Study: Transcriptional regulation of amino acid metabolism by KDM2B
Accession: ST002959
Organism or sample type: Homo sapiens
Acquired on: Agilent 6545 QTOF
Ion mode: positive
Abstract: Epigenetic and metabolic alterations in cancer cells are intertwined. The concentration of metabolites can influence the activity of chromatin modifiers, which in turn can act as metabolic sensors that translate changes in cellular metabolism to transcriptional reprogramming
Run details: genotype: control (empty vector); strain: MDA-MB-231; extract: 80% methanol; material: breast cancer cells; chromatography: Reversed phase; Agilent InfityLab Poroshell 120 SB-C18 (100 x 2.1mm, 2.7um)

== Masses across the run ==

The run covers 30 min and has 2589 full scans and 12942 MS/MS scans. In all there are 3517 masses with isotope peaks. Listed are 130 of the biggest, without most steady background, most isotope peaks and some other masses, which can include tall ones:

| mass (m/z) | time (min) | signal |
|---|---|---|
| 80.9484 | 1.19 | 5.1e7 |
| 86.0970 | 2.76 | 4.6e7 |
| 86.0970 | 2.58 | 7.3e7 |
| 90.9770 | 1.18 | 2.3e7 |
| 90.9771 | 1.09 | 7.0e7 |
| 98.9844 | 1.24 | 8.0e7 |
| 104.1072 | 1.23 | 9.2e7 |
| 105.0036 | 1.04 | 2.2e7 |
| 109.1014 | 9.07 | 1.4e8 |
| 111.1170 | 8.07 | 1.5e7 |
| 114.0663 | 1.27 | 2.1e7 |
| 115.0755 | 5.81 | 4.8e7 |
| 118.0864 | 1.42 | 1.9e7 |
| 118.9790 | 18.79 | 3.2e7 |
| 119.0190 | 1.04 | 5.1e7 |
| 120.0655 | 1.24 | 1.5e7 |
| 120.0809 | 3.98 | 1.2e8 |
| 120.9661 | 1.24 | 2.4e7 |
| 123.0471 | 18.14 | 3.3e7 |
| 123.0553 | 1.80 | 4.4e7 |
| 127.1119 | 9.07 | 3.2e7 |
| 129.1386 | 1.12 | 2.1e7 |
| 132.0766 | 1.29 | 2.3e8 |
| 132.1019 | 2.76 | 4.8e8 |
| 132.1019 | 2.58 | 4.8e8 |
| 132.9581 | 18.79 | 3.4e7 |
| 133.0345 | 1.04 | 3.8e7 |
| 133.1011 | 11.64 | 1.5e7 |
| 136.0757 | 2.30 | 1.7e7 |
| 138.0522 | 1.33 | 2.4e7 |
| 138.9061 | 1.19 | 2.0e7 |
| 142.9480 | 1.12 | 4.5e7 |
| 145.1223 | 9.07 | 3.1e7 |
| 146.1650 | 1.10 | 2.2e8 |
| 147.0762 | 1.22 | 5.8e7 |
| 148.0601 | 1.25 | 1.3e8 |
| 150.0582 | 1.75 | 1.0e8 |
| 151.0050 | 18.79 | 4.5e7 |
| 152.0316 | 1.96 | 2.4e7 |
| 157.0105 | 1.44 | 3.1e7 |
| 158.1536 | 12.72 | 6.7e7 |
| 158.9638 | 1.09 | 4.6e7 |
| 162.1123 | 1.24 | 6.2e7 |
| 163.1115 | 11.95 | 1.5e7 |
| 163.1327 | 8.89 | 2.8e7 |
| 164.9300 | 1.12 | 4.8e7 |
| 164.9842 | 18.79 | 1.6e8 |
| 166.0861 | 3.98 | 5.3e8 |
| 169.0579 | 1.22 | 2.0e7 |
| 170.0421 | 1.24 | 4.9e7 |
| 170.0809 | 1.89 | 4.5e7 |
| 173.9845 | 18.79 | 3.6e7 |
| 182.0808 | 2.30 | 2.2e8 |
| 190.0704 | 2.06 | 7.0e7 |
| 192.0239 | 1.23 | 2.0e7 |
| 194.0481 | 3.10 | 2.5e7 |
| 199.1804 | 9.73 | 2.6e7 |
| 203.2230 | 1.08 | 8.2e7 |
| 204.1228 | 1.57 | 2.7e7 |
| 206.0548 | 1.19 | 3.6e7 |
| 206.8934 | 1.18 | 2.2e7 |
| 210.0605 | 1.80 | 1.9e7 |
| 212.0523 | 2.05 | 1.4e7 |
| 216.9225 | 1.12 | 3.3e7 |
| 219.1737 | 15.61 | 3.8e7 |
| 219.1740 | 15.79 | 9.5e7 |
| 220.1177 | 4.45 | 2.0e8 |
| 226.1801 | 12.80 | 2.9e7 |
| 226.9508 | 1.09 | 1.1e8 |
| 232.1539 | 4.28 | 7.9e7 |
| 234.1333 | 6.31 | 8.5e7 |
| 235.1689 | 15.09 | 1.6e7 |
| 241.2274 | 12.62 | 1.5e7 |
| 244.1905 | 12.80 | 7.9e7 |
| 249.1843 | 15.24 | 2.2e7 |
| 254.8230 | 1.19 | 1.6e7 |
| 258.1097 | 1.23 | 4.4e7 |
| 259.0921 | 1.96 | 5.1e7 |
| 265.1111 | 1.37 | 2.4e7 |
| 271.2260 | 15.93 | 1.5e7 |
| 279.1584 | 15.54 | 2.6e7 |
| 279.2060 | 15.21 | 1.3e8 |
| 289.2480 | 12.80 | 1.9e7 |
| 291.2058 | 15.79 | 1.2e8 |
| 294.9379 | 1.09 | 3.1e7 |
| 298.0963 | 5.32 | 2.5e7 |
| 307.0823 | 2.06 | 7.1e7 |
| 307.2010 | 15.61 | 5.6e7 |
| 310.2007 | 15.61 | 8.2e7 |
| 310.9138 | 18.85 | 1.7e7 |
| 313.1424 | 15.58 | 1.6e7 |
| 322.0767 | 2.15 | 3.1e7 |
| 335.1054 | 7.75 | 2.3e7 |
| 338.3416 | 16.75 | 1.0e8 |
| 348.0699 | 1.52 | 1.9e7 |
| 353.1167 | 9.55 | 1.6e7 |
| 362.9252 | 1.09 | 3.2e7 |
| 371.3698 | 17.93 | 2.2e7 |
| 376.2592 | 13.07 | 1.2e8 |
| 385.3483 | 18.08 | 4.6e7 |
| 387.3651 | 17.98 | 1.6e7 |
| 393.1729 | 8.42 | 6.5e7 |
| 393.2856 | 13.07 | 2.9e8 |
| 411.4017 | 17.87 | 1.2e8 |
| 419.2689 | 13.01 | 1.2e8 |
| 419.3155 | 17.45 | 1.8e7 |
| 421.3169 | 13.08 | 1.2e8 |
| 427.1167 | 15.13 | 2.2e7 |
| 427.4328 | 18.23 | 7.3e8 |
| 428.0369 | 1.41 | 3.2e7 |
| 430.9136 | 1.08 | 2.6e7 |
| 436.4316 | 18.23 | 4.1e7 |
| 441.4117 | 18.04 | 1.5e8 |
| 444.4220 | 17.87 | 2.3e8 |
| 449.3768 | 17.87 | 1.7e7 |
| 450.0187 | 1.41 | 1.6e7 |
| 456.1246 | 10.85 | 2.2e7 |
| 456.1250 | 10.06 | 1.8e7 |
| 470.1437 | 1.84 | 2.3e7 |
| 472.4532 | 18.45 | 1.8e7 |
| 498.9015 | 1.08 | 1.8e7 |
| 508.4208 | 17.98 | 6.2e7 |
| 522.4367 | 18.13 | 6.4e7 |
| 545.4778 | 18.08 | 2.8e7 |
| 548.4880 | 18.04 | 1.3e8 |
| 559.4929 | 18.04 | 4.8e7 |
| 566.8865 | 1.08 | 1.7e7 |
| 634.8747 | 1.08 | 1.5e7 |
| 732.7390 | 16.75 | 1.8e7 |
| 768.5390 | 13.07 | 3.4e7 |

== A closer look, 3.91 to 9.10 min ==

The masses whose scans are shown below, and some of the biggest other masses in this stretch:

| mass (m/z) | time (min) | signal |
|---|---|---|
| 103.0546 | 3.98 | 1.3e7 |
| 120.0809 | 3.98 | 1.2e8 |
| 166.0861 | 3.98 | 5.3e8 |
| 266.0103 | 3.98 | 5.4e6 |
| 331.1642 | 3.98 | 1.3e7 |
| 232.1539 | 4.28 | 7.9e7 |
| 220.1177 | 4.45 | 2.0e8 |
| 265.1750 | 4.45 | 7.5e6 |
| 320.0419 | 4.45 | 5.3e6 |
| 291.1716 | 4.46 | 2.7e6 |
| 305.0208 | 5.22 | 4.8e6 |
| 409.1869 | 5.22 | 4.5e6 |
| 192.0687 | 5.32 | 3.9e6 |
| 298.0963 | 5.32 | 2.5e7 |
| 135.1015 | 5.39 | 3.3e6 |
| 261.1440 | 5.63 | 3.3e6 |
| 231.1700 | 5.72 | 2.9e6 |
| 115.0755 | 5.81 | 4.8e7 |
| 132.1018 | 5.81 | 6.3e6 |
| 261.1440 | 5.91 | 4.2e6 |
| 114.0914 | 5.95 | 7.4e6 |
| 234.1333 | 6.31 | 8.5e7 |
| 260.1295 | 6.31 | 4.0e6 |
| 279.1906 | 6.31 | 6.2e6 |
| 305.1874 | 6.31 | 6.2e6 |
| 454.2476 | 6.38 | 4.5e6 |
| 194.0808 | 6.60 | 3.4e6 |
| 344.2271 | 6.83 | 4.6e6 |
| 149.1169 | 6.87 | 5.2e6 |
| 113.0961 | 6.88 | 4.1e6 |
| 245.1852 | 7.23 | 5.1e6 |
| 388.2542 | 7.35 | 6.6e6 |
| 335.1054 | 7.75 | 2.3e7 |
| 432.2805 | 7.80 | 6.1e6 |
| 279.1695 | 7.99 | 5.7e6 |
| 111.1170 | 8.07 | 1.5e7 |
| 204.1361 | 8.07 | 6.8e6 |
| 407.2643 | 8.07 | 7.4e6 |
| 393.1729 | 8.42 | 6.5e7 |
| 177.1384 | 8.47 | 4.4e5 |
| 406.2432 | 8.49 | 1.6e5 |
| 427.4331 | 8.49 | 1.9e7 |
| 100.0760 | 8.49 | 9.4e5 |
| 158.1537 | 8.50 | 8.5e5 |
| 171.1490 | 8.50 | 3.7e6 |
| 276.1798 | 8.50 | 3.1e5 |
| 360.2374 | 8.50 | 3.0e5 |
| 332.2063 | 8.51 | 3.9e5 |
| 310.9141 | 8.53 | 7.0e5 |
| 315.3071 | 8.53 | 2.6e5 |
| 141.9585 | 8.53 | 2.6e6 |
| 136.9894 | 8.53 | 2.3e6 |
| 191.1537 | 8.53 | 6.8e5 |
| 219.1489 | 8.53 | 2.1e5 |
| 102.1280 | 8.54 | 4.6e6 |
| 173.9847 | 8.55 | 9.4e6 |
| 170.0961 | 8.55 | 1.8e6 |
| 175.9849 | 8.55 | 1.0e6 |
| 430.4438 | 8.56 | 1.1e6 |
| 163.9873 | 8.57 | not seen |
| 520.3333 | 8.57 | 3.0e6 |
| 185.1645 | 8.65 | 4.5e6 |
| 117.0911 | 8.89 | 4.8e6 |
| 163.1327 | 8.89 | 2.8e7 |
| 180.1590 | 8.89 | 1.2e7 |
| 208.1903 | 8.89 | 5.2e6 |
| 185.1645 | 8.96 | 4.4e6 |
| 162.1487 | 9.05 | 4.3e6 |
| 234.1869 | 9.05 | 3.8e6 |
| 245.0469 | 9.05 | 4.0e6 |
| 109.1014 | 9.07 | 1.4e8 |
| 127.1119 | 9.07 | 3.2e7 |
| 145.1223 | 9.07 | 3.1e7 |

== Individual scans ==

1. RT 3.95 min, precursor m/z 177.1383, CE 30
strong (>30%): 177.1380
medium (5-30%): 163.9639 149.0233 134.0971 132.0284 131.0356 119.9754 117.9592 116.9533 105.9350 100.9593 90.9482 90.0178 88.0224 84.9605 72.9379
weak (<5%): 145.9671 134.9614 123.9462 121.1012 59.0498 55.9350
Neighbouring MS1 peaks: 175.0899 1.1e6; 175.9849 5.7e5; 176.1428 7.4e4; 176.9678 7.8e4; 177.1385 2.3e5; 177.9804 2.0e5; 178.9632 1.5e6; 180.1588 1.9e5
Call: Best ion formula, uncertain: C11H17N2+. The call may need more than this one scan.

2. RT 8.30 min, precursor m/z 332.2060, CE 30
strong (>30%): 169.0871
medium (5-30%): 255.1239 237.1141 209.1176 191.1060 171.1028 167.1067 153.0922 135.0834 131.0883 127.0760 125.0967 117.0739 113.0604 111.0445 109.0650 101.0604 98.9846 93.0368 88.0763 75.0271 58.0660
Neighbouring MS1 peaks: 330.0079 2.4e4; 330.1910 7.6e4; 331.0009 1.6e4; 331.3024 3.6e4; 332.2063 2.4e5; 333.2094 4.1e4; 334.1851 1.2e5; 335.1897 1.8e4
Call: Likely formula C16H26O6 ([M+NH4]+, ion C16H30NO6+). (p = 0.84).
Annotated peaks: 255.1239 = C13H19O5+; 237.1141 = C13H17O4+; 171.1028 = C9H15O3+; 169.0871 = C9H13O3+; 167.1067 = C10H15O2+; 153.0922 = C9H13O2+; 127.0760 = C7H11O2+; 125.0967 = C8H13O+; 113.0604 = C6H9O2+; 111.0445 = C6H7O2+; 109.0650 = C7H9O+; 101.0604 = C5H9O2+

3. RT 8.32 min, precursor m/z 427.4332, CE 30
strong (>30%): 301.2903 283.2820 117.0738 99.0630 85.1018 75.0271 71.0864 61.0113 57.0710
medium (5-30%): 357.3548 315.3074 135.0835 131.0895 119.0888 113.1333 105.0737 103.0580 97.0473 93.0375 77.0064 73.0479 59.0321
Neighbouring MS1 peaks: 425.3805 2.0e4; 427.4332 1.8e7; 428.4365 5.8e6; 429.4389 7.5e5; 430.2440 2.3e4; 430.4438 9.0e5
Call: By mass alone: 113.1333 C8H17+, 85.1018 C6H13+. No confident formula. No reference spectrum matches.

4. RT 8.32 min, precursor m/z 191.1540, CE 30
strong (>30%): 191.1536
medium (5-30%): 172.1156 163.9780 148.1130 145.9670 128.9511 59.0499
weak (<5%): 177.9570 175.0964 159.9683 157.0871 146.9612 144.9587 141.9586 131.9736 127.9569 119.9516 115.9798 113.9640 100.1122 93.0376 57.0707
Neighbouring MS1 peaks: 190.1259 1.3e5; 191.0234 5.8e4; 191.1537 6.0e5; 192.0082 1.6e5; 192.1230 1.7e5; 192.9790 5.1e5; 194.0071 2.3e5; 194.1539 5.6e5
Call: Best ion formula, uncertain: C12H19N2+. The call may need more than this one scan.

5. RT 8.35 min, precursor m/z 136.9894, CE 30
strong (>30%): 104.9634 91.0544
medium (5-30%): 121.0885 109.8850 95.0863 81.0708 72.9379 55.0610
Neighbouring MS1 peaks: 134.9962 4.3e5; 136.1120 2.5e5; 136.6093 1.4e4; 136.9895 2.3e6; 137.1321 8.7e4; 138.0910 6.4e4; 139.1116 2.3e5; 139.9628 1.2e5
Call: Probably not a sample metabolite as such: iron adduct ion, FeC2H9O3+. (p = 0.95)

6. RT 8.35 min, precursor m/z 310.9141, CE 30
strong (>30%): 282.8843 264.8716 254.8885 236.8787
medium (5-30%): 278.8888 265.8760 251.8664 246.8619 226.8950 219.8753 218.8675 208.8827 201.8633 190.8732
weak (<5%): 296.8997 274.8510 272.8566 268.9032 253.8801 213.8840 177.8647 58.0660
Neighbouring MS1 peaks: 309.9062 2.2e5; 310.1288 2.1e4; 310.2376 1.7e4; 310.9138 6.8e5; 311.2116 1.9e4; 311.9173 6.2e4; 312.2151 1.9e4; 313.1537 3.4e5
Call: Likely inorganic or metal-containing ion. (p = 0.80)

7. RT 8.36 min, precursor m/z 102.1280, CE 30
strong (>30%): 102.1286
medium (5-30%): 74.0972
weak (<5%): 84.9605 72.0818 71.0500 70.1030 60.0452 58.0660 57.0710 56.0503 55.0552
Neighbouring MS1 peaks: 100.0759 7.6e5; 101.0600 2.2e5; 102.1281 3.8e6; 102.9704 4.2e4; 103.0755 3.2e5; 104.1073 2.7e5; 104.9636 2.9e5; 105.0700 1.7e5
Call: Likely Triethylamine, CCN(CC)CC (C6H15N, [M+H]+). (p = 0.76).
Structure candidates for C6H15N [M+H]+, most likely first: 0.76 Triethylamine, CCN(CC)CC; 0.24 other
Annotated peaks: 102.1286 = C6H16N+ precursor; 74.0972 = C4H12N+ loss of C2H4; 72.0818 = C4H10N+ loss of C2H6; 58.0660 = C3H8N+ loss of C3H8; 57.0710 = C4H9+ loss of C2H7N; 55.0552 = C4H7+

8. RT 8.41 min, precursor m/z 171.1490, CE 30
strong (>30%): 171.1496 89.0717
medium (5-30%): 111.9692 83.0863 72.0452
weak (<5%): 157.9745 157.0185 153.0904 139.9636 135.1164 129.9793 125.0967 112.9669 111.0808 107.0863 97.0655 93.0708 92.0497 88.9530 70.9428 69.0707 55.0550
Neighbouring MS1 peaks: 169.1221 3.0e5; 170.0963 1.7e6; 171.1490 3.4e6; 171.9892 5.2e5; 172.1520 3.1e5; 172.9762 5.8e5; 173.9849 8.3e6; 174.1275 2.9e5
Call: [M+H]+ of C9H18N2O; best candidate, uncertain: 3-Cyclohexyl-1,1-dimethylurea, CN(C)C(=O)NC1CCCCC1. (p = 0.63).
Structure candidates for C9H18N2O [M+H]+, most likely first: 0.63 3-Cyclohexyl-1,1-dimethylurea, CN(C)C(=O)NC1CCCCC1; 0.37 other
Annotated peaks: 171.1496 = C9H19N2O+ precursor; 125.0967 = C8H13O+ loss of CH6N2; 111.0808 = C7H11O+ loss of C2H8N2; 89.0717 = C3H9N2O+ loss of C6H10; 83.0863 = C6H11+ loss of C3H8N2O; 72.0452 = C3H6NO+ loss of C6H13N; 69.0707 = C5H9+

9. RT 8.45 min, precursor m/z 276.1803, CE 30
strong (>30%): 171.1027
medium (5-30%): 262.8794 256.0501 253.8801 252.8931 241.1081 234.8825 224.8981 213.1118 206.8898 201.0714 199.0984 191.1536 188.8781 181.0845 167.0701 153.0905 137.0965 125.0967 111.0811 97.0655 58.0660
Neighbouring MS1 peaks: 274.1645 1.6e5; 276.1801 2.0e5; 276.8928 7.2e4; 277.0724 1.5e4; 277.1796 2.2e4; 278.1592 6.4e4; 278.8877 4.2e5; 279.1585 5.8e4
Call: By mass alone: 171.1027 C9H15O3+, 125.0967 C8H13O+, 111.0811 C7H11O+, 97.0655 C6H9O+. Formula candidates: C13H26NO5+, score 0.09. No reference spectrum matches.

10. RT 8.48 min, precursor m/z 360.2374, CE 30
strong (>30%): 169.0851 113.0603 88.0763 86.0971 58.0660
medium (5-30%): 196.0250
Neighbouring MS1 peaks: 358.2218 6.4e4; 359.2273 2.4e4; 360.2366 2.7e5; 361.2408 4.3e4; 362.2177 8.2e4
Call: Best ion formula, uncertain: C18H34NO6+. This scan alone may not settle the call. (p = 0.83).
Annotated peaks: 113.0603 = C6H9O2+; 88.0763 = C4H10NO+; 86.0971 = C5H12N+; 58.0660 = C3H8N+

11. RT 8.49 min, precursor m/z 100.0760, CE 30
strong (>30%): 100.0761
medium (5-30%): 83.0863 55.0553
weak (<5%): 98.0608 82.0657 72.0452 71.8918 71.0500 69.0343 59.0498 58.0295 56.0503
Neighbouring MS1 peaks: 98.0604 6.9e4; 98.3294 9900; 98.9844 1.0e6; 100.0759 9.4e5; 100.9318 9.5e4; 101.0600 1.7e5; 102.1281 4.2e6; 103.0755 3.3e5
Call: Best ion formula, uncertain: C5H10NO+. (p = 0.85).
Annotated peaks: 100.0761 = C5H10NO+ precursor; 82.0657 = C5H8N+ loss of H2O; 72.0452 = C3H6NO+ loss of C2H4; 71.0500 = C4H7O+ loss of CH3N; 69.0343 = C4H5O+ loss of CH5N; 59.0498 = C3H7O+ loss of C2H3N; 58.0295 = C2H4NO+ loss of C3H6; 56.0503 = C3H6N+ loss of C2H4O; 55.0553 = C4H7+ loss of CH3NO

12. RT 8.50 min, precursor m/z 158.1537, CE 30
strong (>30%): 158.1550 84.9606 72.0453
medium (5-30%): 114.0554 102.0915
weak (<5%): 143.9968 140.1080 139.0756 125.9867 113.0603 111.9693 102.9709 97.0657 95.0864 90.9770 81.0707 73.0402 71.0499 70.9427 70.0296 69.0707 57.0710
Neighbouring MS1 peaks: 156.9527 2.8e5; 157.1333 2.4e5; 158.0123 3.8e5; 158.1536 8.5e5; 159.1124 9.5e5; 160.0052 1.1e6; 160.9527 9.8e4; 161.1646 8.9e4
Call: Likely formula C9H19NO ([M+H]+, ion C9H20NO+).

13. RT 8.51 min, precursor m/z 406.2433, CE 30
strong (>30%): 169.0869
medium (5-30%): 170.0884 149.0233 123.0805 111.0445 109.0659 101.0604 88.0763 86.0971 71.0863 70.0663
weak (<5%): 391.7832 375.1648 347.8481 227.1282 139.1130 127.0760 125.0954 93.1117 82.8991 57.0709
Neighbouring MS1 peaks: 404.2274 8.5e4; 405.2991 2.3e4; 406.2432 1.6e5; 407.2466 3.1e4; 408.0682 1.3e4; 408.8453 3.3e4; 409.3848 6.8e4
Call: Formula candidates: C19H36NO8+, score 0.54. Under C19H36NO8+: fragment formulas: 227.1282 C12H19O4+, 169.0869 C9H13O3+, 149.0233 C8H5O3+, 139.1130 C9H15O+, 127.0760 C7H11O2+, 123.0805 C8H11O+, 111.0445 C6H7O2+, 109.0659 C7H9O+, 101.0604 C5H9O2+, 71.0863 C5H11+, 57.0709 C4H9+. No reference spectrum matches.

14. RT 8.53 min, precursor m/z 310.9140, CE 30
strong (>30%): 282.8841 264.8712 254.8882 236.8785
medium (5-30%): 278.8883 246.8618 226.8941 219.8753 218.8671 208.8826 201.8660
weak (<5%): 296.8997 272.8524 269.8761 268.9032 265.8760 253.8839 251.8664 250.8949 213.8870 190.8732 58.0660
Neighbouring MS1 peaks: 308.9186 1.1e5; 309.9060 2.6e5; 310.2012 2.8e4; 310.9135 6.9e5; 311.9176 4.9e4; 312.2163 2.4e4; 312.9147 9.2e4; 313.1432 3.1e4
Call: Likely inorganic or metal-containing ion. (p = 0.80)

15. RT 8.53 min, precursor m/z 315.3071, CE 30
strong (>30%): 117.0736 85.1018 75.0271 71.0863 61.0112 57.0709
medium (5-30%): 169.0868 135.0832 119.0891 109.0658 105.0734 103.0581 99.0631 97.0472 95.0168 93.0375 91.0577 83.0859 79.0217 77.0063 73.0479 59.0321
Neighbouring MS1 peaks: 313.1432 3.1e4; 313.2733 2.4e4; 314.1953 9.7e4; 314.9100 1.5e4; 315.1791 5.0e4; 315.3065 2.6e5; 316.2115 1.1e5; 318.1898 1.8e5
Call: By mass alone: 85.1018 C6H13+, 83.0859 C6H11+, 71.0863 C5H11+. No confident formula. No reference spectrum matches.

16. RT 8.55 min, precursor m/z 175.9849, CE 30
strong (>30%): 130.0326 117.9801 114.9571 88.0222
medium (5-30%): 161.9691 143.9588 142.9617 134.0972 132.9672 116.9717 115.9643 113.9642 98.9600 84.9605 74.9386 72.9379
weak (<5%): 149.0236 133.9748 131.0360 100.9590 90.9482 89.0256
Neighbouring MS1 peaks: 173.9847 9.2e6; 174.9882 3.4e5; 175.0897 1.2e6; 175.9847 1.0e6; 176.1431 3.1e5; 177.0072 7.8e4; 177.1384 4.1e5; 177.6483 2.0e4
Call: Likely inorganic or metal-containing ion. This scan alone may not settle the call. (p = 0.78)

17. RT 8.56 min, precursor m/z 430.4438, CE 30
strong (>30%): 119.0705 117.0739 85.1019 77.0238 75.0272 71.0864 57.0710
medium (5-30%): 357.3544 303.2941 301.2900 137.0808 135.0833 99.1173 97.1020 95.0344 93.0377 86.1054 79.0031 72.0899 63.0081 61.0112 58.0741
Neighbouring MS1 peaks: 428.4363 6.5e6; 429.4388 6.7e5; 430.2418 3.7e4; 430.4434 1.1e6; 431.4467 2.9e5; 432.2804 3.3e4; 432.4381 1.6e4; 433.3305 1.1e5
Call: By mass alone: 119.0705 C5H11O3+, 99.1173 C7H15+, 97.1020 C7H13+, 85.1019 C6H13+, 77.0238 C2H5O3+. No confident formula. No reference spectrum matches.

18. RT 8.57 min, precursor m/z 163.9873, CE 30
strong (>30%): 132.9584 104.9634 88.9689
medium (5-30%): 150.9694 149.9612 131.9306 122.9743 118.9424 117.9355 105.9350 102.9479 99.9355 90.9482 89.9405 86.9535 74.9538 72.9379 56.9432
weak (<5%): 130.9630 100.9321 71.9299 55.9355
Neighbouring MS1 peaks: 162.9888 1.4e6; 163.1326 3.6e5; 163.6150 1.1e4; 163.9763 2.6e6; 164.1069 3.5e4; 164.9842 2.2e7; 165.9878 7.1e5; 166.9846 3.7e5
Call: Likely inorganic or metal-containing ion. (p = 0.80)

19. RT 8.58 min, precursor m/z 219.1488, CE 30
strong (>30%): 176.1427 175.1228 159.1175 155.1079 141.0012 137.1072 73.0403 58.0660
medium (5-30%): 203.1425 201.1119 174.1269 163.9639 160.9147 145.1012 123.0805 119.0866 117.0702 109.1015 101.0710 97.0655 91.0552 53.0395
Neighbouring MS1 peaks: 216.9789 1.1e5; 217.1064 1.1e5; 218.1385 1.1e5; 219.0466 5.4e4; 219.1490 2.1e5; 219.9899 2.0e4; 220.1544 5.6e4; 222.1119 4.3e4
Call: By mass alone: 159.1175 C12H15+, 123.0805 C8H11O+, 117.0702 C9H9+, 109.1015 C8H13+, 101.0710 C4H9N2O+, 97.0655 C6H9O+, 73.0403 C2H5N2O+. No confident formula. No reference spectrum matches.

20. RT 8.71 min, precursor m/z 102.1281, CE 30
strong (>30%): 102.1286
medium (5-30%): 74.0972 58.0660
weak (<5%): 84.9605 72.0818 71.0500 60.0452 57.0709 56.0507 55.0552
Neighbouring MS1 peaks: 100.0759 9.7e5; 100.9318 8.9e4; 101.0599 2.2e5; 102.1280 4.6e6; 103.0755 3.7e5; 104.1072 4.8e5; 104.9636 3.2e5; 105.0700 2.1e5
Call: Neutral losses: C2H4 to 74.0972. By mass alone: 74.0972 C4H12N+. No confident formula. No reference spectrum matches.

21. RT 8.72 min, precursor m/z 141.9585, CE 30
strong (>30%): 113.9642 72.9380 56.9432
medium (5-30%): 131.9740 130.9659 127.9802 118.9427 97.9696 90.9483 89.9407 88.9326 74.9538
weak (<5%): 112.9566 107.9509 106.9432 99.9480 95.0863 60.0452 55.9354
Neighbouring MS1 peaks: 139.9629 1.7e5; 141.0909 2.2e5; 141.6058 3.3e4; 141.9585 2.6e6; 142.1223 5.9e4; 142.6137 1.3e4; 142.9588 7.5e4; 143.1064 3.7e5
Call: Likely inorganic or metal-containing ion. (p = 0.80)

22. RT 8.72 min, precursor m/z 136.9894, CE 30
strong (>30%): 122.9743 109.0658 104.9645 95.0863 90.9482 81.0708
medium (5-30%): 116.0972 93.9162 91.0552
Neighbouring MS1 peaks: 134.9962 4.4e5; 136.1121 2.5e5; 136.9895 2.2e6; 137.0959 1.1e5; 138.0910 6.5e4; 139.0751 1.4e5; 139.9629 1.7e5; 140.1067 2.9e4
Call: Probably not a sample metabolite as such: iron adduct ion, FeC2H9O3+. (p = 0.97)

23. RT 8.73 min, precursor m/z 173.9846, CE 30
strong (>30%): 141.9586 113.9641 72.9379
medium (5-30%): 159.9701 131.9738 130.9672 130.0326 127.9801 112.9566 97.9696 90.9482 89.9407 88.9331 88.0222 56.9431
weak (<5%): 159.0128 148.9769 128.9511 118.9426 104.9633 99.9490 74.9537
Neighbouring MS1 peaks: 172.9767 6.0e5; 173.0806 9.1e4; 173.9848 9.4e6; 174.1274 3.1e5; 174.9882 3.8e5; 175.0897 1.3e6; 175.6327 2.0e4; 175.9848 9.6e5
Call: Likely inorganic or metal-containing ion. (p = 0.80)

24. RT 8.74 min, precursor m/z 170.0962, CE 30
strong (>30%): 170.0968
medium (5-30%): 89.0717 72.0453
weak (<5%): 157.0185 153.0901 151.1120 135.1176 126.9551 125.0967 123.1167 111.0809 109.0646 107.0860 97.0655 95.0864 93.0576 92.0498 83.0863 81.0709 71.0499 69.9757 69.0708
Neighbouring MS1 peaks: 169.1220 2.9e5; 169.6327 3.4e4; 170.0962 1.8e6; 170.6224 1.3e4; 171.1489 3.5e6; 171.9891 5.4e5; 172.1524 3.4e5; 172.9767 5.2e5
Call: The ion is C12H12N+.

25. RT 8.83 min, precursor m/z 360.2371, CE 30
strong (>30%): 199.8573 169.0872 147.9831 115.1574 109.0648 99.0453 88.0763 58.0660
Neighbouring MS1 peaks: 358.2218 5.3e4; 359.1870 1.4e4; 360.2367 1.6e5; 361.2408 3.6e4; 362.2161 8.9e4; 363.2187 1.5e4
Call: Best ion formula, uncertain: C18H34NO6+. This scan alone may not settle the call. (p = 0.86).
Annotated peaks: 169.0872 = C9H13O3+; 109.0648 = C7H9O+; 99.0453 = C5H7O2+; 88.0763 = C4H10NO+; 58.0660 = C3H8N+

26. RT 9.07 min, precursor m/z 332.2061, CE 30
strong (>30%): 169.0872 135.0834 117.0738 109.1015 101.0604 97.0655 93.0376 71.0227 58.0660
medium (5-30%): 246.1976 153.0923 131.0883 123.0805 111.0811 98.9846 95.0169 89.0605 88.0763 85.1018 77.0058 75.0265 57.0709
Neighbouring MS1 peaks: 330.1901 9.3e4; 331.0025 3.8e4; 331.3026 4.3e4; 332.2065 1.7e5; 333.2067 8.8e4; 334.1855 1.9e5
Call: By mass alone: 169.0872 C9H13O3+, 123.0805 C8H11O+, 111.0811 C7H11O+, 109.1015 C8H13+, 101.0604 C5H9O2+, 97.0655 C6H9O+, 89.0605 C4H9O2+, 88.0763 C4H10NO+, 85.1018 C6H13+. Possible markers: 89.0605 (polyethylene glycol unit). No confident formula. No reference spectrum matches.

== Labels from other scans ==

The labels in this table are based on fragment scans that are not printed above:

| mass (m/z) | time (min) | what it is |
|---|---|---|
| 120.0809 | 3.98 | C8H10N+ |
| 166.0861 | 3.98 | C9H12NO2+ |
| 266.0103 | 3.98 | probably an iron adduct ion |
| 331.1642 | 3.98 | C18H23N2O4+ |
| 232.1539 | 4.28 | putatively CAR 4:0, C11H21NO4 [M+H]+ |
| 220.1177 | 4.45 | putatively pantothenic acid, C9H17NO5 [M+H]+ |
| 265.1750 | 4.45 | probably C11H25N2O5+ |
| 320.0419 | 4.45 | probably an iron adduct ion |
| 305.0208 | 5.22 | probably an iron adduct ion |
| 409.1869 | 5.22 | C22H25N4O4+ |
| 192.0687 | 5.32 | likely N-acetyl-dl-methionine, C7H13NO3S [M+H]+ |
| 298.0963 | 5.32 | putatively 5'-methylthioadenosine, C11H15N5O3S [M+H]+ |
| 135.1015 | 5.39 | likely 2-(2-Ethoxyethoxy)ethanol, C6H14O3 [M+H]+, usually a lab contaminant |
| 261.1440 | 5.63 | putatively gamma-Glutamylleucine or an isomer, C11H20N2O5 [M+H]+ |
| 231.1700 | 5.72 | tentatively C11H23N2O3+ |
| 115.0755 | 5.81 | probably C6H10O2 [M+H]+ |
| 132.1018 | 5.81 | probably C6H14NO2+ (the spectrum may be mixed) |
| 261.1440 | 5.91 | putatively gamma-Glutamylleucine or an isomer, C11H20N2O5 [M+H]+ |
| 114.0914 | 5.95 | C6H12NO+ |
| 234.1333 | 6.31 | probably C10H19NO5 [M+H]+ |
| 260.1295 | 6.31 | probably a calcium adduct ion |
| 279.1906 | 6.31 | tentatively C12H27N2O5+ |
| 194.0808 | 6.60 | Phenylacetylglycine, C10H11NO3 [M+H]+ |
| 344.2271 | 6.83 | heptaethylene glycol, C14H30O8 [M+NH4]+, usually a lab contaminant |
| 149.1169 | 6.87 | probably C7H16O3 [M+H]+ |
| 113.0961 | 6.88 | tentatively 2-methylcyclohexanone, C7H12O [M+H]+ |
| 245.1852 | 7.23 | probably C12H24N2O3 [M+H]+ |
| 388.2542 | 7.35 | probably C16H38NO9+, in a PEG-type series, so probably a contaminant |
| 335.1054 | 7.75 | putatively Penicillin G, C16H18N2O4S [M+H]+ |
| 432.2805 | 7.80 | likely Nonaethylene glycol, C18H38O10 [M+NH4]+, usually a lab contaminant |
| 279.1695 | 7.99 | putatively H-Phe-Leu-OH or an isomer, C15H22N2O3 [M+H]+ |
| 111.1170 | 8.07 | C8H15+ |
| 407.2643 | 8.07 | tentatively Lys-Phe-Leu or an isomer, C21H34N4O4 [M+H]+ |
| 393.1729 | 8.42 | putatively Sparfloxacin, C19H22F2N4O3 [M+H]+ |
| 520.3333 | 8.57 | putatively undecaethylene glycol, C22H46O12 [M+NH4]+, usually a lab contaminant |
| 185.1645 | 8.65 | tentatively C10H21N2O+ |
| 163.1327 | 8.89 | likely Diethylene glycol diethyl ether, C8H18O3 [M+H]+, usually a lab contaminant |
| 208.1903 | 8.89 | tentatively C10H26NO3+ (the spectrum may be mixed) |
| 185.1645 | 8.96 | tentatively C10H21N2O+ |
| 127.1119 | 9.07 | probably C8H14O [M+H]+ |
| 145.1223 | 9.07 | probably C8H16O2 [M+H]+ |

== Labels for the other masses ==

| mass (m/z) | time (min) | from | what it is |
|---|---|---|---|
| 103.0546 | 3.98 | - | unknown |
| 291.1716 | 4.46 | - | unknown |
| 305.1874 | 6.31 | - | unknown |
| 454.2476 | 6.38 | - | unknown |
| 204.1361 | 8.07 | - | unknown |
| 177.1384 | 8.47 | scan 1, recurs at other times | tentatively C11H17N2+ (perhaps background, or a peak's tail) |
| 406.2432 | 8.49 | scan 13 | unknown |
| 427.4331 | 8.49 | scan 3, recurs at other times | unknown (perhaps background, or a peak's tail) |
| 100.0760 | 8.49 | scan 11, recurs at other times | tentatively C5H10NO+ (perhaps background, or a peak's tail) |
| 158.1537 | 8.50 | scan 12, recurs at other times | probably C9H19NO [M+H]+ (perhaps background, or a peak's tail) |
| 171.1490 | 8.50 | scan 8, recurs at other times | tentatively 3-Cyclohexyl-1,1-dimethylurea, C9H18N2O [M+H]+ (perhaps background, or a peak's tail) |
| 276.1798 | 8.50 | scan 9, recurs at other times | unknown (perhaps background, or a peak's tail) |
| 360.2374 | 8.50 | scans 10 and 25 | tentatively C18H34NO6+ |
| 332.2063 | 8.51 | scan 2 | probably C16H26O6 [M+NH4]+ |
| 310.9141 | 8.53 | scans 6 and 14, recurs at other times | probably an inorganic or metal-containing ion (perhaps background, or a peak's tail) |
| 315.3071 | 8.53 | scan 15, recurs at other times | unknown (perhaps background, or a peak's tail) |
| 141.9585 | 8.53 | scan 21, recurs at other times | probably an inorganic or metal-containing ion (perhaps background, or a peak's tail) |
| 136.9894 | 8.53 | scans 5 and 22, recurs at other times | probably an iron adduct ion (perhaps background, or a peak's tail) |
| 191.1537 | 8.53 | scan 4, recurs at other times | tentatively C12H19N2+ (perhaps background, or a peak's tail) |
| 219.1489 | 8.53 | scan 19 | unknown |
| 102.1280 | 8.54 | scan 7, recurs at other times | likely Triethylamine, C6H15N [M+H]+, usually a lab contaminant (perhaps background, or a peak's tail) |
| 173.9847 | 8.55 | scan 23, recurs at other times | probably an inorganic or metal-containing ion (perhaps background, or a peak's tail) |
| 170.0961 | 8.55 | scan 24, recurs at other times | probably C12H12N+ (perhaps background, or a peak's tail) |
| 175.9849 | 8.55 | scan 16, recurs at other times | probably an inorganic or metal-containing ion (perhaps background, or a peak's tail) |
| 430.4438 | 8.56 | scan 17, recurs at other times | unknown (perhaps background, or a peak's tail) |
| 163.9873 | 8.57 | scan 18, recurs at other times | probably an inorganic or metal-containing ion (not in the survey scan, so doubtful) (perhaps background, or a peak's tail) |
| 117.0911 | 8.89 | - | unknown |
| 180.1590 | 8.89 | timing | probably [M+NH4]+ of the molecule that gives 163.1327 (likely Diethylene glycol diethyl ether), usually a lab contaminant |
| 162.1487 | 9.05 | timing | probably [M+NH4]+ of the molecule that gives 145.1223 (C8H16O2) |
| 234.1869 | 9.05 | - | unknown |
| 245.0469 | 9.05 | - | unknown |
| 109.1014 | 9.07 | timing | probably [M+H-2H2O]+ of the molecule that gives 145.1223 (C8H16O2) |

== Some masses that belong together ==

- At 8.89 min, 2 masses probably come from one molecule, likely Diethylene glycol diethyl ether (C8H18O3), usually a lab contaminant: 163.1327 [M+H]+ and 180.1590 [M+NH4]+.
- At 9.07 min, 3 masses probably come from one molecule, C8H16O2: 145.1223 [M+H]+, 162.1487 [M+NH4]+ and 109.1014 [M+H-2H2O]+.